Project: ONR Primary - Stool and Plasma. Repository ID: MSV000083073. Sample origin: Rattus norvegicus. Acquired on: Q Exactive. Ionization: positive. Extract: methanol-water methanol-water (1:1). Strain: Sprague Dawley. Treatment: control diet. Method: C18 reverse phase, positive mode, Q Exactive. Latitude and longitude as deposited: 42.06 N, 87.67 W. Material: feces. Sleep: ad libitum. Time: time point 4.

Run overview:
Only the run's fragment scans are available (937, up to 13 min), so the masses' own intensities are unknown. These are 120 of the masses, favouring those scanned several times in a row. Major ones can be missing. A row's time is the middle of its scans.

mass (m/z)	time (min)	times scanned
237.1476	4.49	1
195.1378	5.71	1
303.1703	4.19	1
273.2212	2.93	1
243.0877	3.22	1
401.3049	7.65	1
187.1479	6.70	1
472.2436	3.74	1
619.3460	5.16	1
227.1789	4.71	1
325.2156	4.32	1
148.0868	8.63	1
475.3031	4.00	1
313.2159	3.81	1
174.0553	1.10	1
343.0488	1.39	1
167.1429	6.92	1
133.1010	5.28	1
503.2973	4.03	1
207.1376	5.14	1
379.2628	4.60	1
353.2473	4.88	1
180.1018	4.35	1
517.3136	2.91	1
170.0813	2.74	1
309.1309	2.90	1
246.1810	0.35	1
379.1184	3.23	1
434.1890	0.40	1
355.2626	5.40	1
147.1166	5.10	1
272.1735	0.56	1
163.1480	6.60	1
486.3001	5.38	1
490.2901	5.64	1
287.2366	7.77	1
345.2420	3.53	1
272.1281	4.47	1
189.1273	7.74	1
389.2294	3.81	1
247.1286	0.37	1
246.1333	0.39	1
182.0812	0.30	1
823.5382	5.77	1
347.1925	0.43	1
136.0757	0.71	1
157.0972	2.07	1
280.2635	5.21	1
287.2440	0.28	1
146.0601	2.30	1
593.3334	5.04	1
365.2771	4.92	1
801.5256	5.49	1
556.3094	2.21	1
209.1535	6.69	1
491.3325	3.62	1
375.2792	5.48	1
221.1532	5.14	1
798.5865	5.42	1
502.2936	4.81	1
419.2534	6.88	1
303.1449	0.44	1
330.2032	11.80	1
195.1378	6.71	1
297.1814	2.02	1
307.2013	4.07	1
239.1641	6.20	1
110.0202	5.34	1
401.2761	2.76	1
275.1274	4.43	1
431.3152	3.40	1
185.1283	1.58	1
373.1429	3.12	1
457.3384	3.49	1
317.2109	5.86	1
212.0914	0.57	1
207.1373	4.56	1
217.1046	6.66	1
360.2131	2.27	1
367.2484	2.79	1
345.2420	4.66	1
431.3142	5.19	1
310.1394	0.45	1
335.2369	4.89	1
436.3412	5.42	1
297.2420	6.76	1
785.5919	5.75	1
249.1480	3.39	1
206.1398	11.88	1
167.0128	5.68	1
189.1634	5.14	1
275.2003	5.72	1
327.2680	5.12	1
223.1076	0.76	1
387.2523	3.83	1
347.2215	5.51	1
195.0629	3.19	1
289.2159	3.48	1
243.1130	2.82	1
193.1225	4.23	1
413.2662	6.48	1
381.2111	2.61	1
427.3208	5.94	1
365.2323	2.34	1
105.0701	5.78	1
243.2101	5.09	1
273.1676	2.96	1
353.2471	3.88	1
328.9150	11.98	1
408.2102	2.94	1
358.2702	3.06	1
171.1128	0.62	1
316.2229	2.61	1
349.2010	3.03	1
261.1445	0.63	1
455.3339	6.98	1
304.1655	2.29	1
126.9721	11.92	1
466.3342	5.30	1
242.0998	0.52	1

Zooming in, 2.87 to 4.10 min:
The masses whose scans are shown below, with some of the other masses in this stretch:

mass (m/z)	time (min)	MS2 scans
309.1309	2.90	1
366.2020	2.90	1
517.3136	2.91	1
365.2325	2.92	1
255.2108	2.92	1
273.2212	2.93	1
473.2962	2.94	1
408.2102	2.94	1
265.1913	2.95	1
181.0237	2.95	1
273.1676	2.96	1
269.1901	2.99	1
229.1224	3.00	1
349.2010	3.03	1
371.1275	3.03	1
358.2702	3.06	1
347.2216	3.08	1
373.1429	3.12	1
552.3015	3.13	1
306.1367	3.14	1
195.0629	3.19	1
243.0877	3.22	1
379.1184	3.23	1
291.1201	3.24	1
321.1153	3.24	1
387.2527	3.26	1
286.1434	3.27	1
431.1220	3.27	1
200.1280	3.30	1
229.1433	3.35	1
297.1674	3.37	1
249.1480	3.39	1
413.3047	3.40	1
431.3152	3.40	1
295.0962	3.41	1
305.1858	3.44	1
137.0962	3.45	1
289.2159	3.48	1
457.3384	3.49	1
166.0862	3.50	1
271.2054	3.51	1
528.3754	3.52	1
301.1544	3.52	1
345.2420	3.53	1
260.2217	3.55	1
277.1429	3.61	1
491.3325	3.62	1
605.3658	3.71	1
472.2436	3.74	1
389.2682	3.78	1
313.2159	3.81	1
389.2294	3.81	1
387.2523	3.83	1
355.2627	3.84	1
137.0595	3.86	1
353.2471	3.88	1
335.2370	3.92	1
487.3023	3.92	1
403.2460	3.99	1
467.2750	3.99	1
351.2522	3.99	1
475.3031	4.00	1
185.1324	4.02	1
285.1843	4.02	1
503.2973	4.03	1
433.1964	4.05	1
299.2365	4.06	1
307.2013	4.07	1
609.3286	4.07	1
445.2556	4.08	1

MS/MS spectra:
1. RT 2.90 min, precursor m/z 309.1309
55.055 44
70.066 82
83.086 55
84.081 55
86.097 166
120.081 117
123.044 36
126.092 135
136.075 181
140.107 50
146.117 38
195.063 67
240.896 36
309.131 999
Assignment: Small ions: 126.092 C7H12NO+, 123.044 C7H7O2+, 120.081 C8H10N+, 86.097 C5H12N+, 84.081 C5H10N+, 70.066 C4H8N+. Formula: undetermined. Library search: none.

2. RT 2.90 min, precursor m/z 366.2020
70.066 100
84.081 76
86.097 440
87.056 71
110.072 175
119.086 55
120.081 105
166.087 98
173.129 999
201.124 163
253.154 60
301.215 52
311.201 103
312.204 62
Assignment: [M+H]+ of C18H27N3O5; a weak lead is Ser-Leu-Phe, CC(C)CC(NC(=O)C(N)CO)C(=O)NC(Cc1ccccc1)C(=O)O or something close to it. Class: Polypeptides.
Chance of each structure for C18H27N3O5 [M+H]+: Ser-Leu-Phe, CC(C)CC(NC(=O)C(N)CO)C(=O)NC(Cc1ccccc1)C(=O)O 26% | Ser-Ile-Phe, CCC(C)C(NC(=O)C(N)CO)C(=O)NC(Cc1ccccc1)C(=O)O 7% | other 67%
Peaks: 70.066 = C4H8N+ | 84.081 = C5H10N+ | 86.097 = C5H12N+ | 87.056 = C3H7N2O+ | 110.072 = C5H8N3+ | 119.086 = C9H11+ | 120.081 = C8H10N+ | 166.087 = C9H12NO2+ | 173.129 = C8H17N2O2+ | 201.124 = C9H17N2O3+

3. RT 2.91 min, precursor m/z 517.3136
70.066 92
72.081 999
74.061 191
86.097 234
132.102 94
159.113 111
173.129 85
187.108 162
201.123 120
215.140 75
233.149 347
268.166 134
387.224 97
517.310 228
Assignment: Small ions: 173.129 C8H17N2O2+, 159.113 C7H15N2O2+, 86.097 C5H12N+, 74.061 C3H8NO+, 72.081 C4H10N+. Formula: undetermined. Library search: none.

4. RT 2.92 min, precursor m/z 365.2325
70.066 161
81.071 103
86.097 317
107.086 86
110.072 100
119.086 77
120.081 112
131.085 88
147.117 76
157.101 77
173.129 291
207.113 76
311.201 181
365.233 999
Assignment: Precursor loses 3 H2O to 311.201. Small ions: 173.129 C8H17N2O2+, 157.101 C12H13+, 147.117 C11H15+, 131.085 C10H11+, 120.081 C8H10N+, 119.086 C9H11+, 110.072 C5H8N3+, 107.086 C8H11+, 86.097 C5H12N+, 81.071 C6H9+. Formula: undetermined. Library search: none.

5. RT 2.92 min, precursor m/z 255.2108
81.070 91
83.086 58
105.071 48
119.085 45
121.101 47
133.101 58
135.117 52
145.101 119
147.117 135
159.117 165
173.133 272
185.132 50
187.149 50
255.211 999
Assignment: Precursor loses C5H8 to 187.149. Small ions: 173.133 C13H17+, 159.117 C12H15+, 147.117 C11H15+, 145.101 C11H13+, 135.117 C10H15+, 133.101 C10H13+, 121.101 C9H13+, 119.085 C9H11+, 83.086 C6H11+, 81.070 C6H9+. Formula: undetermined. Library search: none.

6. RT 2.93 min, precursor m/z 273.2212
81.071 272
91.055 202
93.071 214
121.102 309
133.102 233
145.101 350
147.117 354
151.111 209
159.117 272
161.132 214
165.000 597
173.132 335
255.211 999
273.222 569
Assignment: Precursor loses H2O to 255.211. Small ions: 173.132 C13H17+, 161.132 C12H17+, 159.117 C12H15+, 145.101 C11H13+, 133.102 C10H13+, 121.102 C9H13+, 93.071 C7H9+, 91.055 C7H7+. Formula: undetermined. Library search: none.

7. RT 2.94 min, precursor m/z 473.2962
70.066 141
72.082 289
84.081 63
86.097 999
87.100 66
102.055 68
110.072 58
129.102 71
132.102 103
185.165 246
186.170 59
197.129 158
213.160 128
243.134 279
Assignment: C22H41N4O7+; most likely C22H40N4O7 as [M+H]+. No structure assigned.
Peaks: 70.066 = C4H8N+ | 72.082 = C4H10N+ | 84.081 = C5H10N+ | 86.097 = C5H12N+ | 102.055 = C4H8NO2+ | 110.072 = C5H8N3+ | 129.102 = C6H13N2O+ | 132.102 = C6H14NO2+ | 185.165 = C10H21N2O+ | 197.129 = C10H17N2O2+ | 213.160 = C11H21N2O2+ | 243.134 = C11H19N2O4+

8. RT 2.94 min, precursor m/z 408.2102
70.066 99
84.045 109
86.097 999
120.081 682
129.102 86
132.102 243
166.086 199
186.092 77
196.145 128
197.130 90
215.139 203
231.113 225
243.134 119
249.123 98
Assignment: Best ion formula, uncertain: C18H31N3NaO6+. This ion alone may not settle the call.
Peaks: 70.066 = C4H8N+ | 84.045 = C4H6NO+ | 86.097 = C5H12N+ | 120.081 = C8H10N+ | 129.102 = C6H13N2O+ | 132.102 = C6H14NO2+ | 166.086 = C9H12NO2+ | 186.092 = C12H12NO+ | 196.145 = C10H18N3O+ | 215.139 = C10H19N2O3+ | 243.134 = C11H19N2O4+

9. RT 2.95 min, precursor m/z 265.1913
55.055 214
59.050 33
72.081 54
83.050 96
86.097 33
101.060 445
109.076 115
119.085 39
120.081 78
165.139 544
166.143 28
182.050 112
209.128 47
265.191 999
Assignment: Best ion formula, uncertain: C15H25N2O2+.
Peaks: 55.055 = C4H7+ | 59.050 = C3H7O+ | 72.081 = C4H10N+ | 83.050 = C5H7O+ | 86.097 = C5H12N+ | 101.060 = C5H9O2+ | 109.076 = C6H9N2+ | 119.085 = C9H11+ | 120.081 = C8H10N+ | 165.139 = C10H17N2+ | 209.128 = C11H17N2O2+ loss of C4H8 | 265.191 = precursor

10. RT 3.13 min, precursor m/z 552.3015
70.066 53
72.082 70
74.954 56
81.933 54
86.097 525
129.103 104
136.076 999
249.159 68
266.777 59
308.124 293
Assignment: C26H42N5O8+; most likely C26H41N5O8 as [M+H]+. No structure assigned. Class: Polypeptides.
Peaks: 70.066 = C4H8N+ | 72.082 = C4H10N+ | 86.097 = C5H12N+ | 129.103 = C6H13N2O+ | 136.076 = C8H10NO+ | 308.124 = C14H18N3O5+

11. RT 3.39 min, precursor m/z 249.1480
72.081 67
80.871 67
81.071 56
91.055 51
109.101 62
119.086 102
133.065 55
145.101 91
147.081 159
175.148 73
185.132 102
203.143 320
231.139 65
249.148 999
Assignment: C15H21O3+; most likely C15H20O3 as [M+H]+. No structure assigned.
Chance of each structure for C15H20O3 [M+H]+: Quadrone, CC1(C)CC23C4COC(=O)C2CCC1C3CC4=O 22% | Terrecyclic Acid, C=C1C(=O)CC2C3CCC(C(=O)O)C12CC3(C)C 6% | Merulidial, CC1(C)CC2=C(C=O)C3(C=O)CC3(C)C(O)C2C1 3% | other 69%
Peaks: 81.071 = C6H9+ | 91.055 = C7H7+ | 109.101 = C8H13+ | 119.086 = C9H11+ | 133.065 = C9H9O+ | 145.101 = C11H13+ | 147.081 = C10H11O+ | 175.148 = C13H19+ loss of C2H2O3 | 185.132 = C14H17+ loss of CH2O2 + H2O | 203.143 = C14H19O+ loss of CH2O2 | 231.139 = C15H19O2+ loss of H2O | 249.148 = precursor

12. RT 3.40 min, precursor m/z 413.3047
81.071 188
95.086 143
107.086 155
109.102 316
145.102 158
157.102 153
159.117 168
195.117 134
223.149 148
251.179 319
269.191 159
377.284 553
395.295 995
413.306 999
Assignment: Level 3: related to the [M+H-2H2O]+ ion of Anhydroscymnol, CC(CCC1OCC1CO)C1CCC2C3C(O)CC4CC(O)CCC4(C)C3CC(O)C12C, with -H2 (-2.0157 Da). 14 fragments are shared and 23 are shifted. Ion formula C27H41O3+. The scaffold is a hypothesis.
Peaks: 107.086 = C8H11+ | 109.102 = C8H13+ | 145.102 = C11H13+ | 157.102 = C12H13+ | 159.117 = C12H15+ | 195.117 = C15H15+ | 223.149 = C17H19+ | 251.179 = C19H23+ | 269.191 = C19H25O+ | 377.284 = C27H37O+ loss of 2 H2O | 395.295 = C27H39O2+ loss of H2O | 413.306 = precursor

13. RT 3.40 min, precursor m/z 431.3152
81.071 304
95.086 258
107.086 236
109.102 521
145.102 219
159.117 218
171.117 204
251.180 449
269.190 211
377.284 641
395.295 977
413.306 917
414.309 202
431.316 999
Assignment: Level 4: C27H43O4+.
Peaks: 81.071 = C6H9+ | 95.086 = C7H11+ | 107.086 = C8H11+ | 109.102 = C8H13+ | 145.102 = C11H13+ | 159.117 = C12H15+ | 171.117 = C13H15+ | 269.190 = C19H25O+ | 377.284 = C27H37O+ loss of 3 H2O | 395.295 = C27H39O2+ loss of 2 H2O | 413.306 = C27H41O3+ loss of H2O | 431.316 = precursor

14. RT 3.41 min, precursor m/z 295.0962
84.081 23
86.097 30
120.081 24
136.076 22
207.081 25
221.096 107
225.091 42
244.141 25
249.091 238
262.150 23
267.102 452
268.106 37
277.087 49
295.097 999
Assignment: The ion is C18H15O4+.
Peaks: 207.081 = C15H11O+ loss of C3H4O3 | 221.096 = C16H13O+ loss of C2H2O3 | 225.091 = C15H13O2+ loss of C3H2O2 | 249.091 = C17H13O2+ loss of CH2O2 | 267.102 = C17H15O3+ loss of CO | 277.087 = C18H13O3+ loss of H2O | 295.097 = precursor

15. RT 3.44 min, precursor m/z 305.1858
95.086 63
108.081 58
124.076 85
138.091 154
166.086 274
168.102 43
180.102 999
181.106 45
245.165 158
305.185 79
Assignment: The ion is C17H25N2O3+.
Peaks: 95.086 = C7H11+ | 108.081 = C7H10N+ | 124.076 = C7H10NO+ | 138.091 = C8H12NO+ | 166.086 = C9H12NO2+ | 168.102 = C9H14NO2+ | 180.102 = C10H14NO2+ | 245.165 = C15H21N2O+ loss of C2H4O2 | 305.185 = precursor

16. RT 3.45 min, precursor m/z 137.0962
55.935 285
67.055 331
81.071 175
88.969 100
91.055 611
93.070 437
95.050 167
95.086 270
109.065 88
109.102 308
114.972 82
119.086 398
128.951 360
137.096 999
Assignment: The ion is C9H13O+.
Peaks: 67.055 = C5H7+ loss of C4H6O | 81.071 = C6H9+ loss of C3H4O | 91.055 = C7H7+ loss of C2H6O | 93.070 = C7H9+ loss of C2H4O | 95.050 = C6H7O+ loss of C3H6 | 95.086 = C7H11+ loss of C2H2O | 109.065 = C7H9O+ loss of C2H4 | 109.102 = C8H13+ loss of CO | 119.086 = C9H11+ loss of H2O | 137.096 = precursor

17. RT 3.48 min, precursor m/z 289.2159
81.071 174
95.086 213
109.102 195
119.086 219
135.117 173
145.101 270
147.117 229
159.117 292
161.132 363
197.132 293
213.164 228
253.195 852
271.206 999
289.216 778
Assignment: The ion is C19H29O2+.
Chance of each structure: CC12CC(O)C3C(CCC4CC(O)CCC43C)C1CCC2=O as [M+H-H2O]+ 17% | Dehydroepiandrosterone, CC12CCC3C(CC=C4CC(O)CCC43C)C1CCC2=O as [M+H]+ 13% | CC12CC(=O)C3C(CCC4CCCCC43C)C1CCC2=O as [M+H]+ 8% | CC12CCCC1C1CCC3CC(=O)CCC3(C)C1C(=O)C2 as [M+H]+ (in silico) 3% | other 59%
Peaks: 81.071 = C6H9+ | 95.086 = C7H11+ | 109.102 = C8H13+ | 119.086 = C9H11+ | 135.117 = C10H15+ | 145.101 = C11H13+ | 147.117 = C11H15+ | 159.117 = C12H15+ | 161.132 = C12H17+ | 213.164 = C16H21+ loss of C3H8O2 | 253.195 = C19H25+ loss of 2 H2O | 271.206 = C19H27O+ loss of H2O | 289.216 = precursor

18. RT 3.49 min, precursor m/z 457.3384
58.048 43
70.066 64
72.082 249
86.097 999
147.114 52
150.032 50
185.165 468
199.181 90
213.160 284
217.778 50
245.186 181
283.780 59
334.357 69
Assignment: C23H45N4O5+; most likely C23H44N4O5 as [M+H]+. No structure assigned.
Peaks: 70.066 = C4H8N+ | 72.082 = C4H10N+ | 86.097 = C5H12N+ | 185.165 = C10H21N2O+ | 199.181 = C11H23N2O+ | 213.160 = C11H21N2O2+ | 245.186 = C12H25N2O3+

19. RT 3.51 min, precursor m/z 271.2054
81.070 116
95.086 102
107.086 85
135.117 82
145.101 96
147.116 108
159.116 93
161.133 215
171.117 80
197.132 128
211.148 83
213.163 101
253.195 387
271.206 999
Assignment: The ion is C19H27O+.
Peaks: 81.070 = C6H9+ | 95.086 = C7H11+ | 107.086 = C8H11+ | 135.117 = C10H15+ | 145.101 = C11H13+ | 147.116 = C11H15+ | 159.116 = C12H15+ | 161.133 = C12H17+ | 171.117 = C13H15+ | 197.132 = C15H17+ loss of C4H10O | 211.148 = C16H19+ loss of C3H8O | 213.163 = C16H21+ loss of C3H6O | 253.195 = C19H25+ loss of H2O | 271.206 = precursor

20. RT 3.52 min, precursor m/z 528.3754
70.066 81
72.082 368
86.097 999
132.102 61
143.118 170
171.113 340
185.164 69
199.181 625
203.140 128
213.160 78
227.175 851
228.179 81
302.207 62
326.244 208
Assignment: C26H50N5O6+; most likely C26H49N5O6 as [M+H]+. No structure assigned.
Peaks: 70.066 = C4H8N+ | 72.082 = C4H10N+ | 86.097 = C5H12N+ | 132.102 = C6H14NO2+ | 143.118 = C7H15N2O+ | 171.113 = C8H15N2O2+ | 185.164 = C10H21N2O+ | 199.181 = C11H23N2O+ | 203.140 = C9H19N2O3+ | 213.160 = C11H21N2O2+ | 227.175 = C12H23N2O2+ | 302.207 = C14H28N3O4+ | 326.244 = C17H32N3O3+

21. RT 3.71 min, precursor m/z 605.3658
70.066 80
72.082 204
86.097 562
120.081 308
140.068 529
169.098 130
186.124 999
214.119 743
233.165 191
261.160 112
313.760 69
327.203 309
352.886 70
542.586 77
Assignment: C30H49N6O7+; most likely C30H48N6O7 as [M+H]+. No structure assigned.
Peaks: 70.066 = C4H8N+ | 72.082 = C4H10N+ | 86.097 = C5H12N+ | 120.081 = C8H10N+ | 169.098 = C8H13N2O2+ | 186.124 = C8H16N3O2+ | 214.119 = C9H16N3O3+ | 233.165 = C14H21N2O+ | 261.160 = C15H21N2O2+ | 327.203 = C15H27N4O4+

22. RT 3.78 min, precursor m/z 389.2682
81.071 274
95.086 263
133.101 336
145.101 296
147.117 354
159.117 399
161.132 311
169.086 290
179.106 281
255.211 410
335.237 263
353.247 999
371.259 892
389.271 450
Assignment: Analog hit: a known compound | CC(C(O)CC(=O)O)C1CCC2C3C(O)CC4CC(O)CCC4(C)C3CCC12C | [M+H-H2O]+ | delta -2.0157 | -H2. 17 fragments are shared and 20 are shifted. Ion formula C24H37O4+. Treat the relationship as a lead only.
Peaks: 95.086 = C7H11+ | 133.101 = C10H13+ | 145.101 = C11H13+ | 147.117 = C11H15+ | 159.117 = C12H15+ | 161.132 = C12H17+ | 169.086 = C9H13O3+ | 179.106 = C11H15O2+ | 255.211 = C19H27+ | 335.237 = C24H31O+ loss of 3 H2O | 353.247 = C24H33O2+ loss of 2 H2O | 371.259 = C24H35O3+ loss of H2O | 389.271 = precursor

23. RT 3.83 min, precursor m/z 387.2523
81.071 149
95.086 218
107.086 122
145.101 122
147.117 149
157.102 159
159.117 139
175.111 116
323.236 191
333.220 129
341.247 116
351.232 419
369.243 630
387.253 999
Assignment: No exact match. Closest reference: Dehydrocholic acid, CC(CCC(=O)O)C1CCC2C3C(=O)CC4CC(=O)CCC4(C)C3CC(=O)C12C ([M+H]+ 403.2479), shifted by -15.9949 (-O). 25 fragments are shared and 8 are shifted. Formula C24H34O4, [M+H]+. The formula is firmer than the structure.
Peaks: 81.071 = C6H9+ | 95.086 = C7H11+ | 107.086 = C8H11+ | 145.101 = C11H13+ | 147.117 = C11H15+ | 157.102 = C12H13+ | 159.117 = C12H15+ | 323.236 = C23H31O+ loss of CH2O2 + H2O | 351.232 = C24H31O2+ loss of 2 H2O | 369.243 = C24H33O3+ loss of H2O | 387.253 = precursor

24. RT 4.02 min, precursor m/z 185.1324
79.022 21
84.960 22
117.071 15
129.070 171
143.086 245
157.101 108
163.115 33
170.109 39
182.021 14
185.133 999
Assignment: The ion is C14H17+.
Peaks: 129.070 = C10H9+ loss of C4H8 | 143.086 = C11H11+ loss of C3H6 | 157.101 = C12H13+ loss of C2H4 | 170.109 = C13H14+• | 185.133 = precursor

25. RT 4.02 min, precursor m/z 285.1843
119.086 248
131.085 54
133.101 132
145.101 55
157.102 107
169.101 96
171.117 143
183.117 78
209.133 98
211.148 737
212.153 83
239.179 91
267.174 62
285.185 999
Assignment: The ion is C19H25O2+.
Peaks: 119.086 = C9H11+ | 131.085 = C10H11+ | 133.101 = C10H13+ | 145.101 = C11H13+ | 157.102 = C12H13+ | 169.101 = C13H13+ | 171.117 = C13H15+ | 183.117 = C14H15+ | 209.133 = C16H17+ loss of C3H8O2 | 211.148 = C16H19+ loss of C3H6O2 | 239.179 = C18H23+ loss of CH2O2 | 267.174 = C19H23O+ loss of H2O | 285.185 = precursor

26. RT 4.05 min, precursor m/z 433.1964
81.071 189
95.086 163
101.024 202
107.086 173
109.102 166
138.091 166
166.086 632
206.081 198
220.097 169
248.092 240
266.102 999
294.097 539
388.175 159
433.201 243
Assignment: The ion is C22H29N2O7+.
Peaks: 81.071 = C6H9+ | 95.086 = C7H11+ | 101.024 = C4H5O3+ | 107.086 = C8H11+ | 109.102 = C8H13+ | 138.091 = C8H12NO+ | 166.086 = C9H12NO2+ | 206.081 = C11H12NO3+ | 220.097 = C12H14NO3+ | 248.092 = C13H14NO4+ | 266.102 = C13H16NO5+ | 433.201 = precursor

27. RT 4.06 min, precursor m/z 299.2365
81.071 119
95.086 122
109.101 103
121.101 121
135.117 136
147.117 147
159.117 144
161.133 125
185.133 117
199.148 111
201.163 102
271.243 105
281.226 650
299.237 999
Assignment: Neutral formula C21H32O2 ([M+H-H2O]+); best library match pregnenolone, SMILES CC(=O)C1CCC2C3CC=C4CC(O)CCC4(C)C3CCC12C. Compound class: Lipids and lipid-like molecules > Steroids and steroid derivatives.
Peaks: 81.071 = C6H9+ | 95.086 = C7H11+ | 109.101 = C8H13+ | 121.101 = C9H13+ | 135.117 = C10H15+ | 147.117 = C11H15+ | 159.117 = C12H15+ | 161.133 = C12H17+ | 185.133 = C14H17+ | 199.148 = C15H19+ | 201.163 = C15H21+ loss of C6H10O | 281.226 = C21H29+ loss of H2O | 299.237 = precursor

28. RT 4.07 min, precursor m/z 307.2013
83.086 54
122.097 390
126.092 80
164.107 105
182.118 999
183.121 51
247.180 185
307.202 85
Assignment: Best ion formula, uncertain: C17H27N2O3+.
Peaks: 83.086 = C6H11+ | 122.097 = C8H12N+ | 126.092 = C7H12NO+ | 164.107 = C10H14NO+ | 182.118 = C10H16NO2+ | 247.180 = C15H23N2O+ loss of C2H4O2 | 307.202 = precursor

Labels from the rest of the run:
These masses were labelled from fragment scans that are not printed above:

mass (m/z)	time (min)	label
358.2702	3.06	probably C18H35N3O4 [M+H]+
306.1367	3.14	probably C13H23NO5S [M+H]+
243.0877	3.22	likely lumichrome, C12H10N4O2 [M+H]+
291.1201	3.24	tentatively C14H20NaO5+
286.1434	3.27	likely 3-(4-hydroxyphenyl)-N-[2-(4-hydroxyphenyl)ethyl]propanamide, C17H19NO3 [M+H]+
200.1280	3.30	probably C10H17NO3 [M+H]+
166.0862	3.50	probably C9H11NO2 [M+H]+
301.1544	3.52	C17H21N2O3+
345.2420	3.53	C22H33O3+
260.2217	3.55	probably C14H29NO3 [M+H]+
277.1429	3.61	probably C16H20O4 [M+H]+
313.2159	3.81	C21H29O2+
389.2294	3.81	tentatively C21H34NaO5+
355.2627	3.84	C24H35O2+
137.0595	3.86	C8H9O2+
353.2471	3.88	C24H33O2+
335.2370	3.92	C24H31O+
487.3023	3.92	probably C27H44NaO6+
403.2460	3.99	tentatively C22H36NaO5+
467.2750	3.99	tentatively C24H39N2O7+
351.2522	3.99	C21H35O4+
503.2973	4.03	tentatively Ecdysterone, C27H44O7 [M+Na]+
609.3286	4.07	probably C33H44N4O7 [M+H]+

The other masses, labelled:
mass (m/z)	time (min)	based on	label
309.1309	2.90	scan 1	unknown
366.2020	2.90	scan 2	tentatively Ser-Leu-Phe or an isomer, C18H27N3O5 [M+H]+
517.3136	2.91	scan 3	unknown
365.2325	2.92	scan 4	unknown
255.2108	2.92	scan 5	unknown
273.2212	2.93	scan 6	unknown
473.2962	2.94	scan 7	probably C22H40N4O7 [M+H]+
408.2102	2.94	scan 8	tentatively C18H31N3NaO6+
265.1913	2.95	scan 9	tentatively C15H25N2O2+
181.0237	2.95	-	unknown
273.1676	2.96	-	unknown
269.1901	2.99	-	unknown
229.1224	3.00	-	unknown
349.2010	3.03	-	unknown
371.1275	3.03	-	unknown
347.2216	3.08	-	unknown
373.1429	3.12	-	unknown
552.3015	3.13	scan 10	probably C26H41N5O8 [M+H]+
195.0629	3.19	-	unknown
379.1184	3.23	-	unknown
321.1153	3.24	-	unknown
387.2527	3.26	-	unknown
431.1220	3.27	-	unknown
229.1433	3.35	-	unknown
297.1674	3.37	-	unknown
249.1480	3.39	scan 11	probably C15H20O3 [M+H]+
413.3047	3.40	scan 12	C27H41O3+
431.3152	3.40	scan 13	C27H43O4+
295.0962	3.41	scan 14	C18H15O4+
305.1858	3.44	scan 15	C17H25N2O3+
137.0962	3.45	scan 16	C9H13O+
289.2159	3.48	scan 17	C19H29O2+
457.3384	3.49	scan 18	probably C23H44N4O5 [M+H]+
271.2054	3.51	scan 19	C19H27O+
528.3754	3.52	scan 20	probably C26H49N5O6 [M+H]+
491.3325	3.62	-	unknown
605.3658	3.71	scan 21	probably C30H48N6O7 [M+H]+
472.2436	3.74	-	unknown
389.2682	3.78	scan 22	C24H37O4+
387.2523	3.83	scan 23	probably C24H34O4 [M+H]+
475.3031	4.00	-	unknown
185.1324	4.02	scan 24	C14H17+
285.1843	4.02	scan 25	C19H25O2+
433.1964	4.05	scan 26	C22H29N2O7+
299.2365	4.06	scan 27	putatively pregnenolone, C21H32O2 [M+H-H2O]+
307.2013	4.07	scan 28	tentatively C17H27N2O3+
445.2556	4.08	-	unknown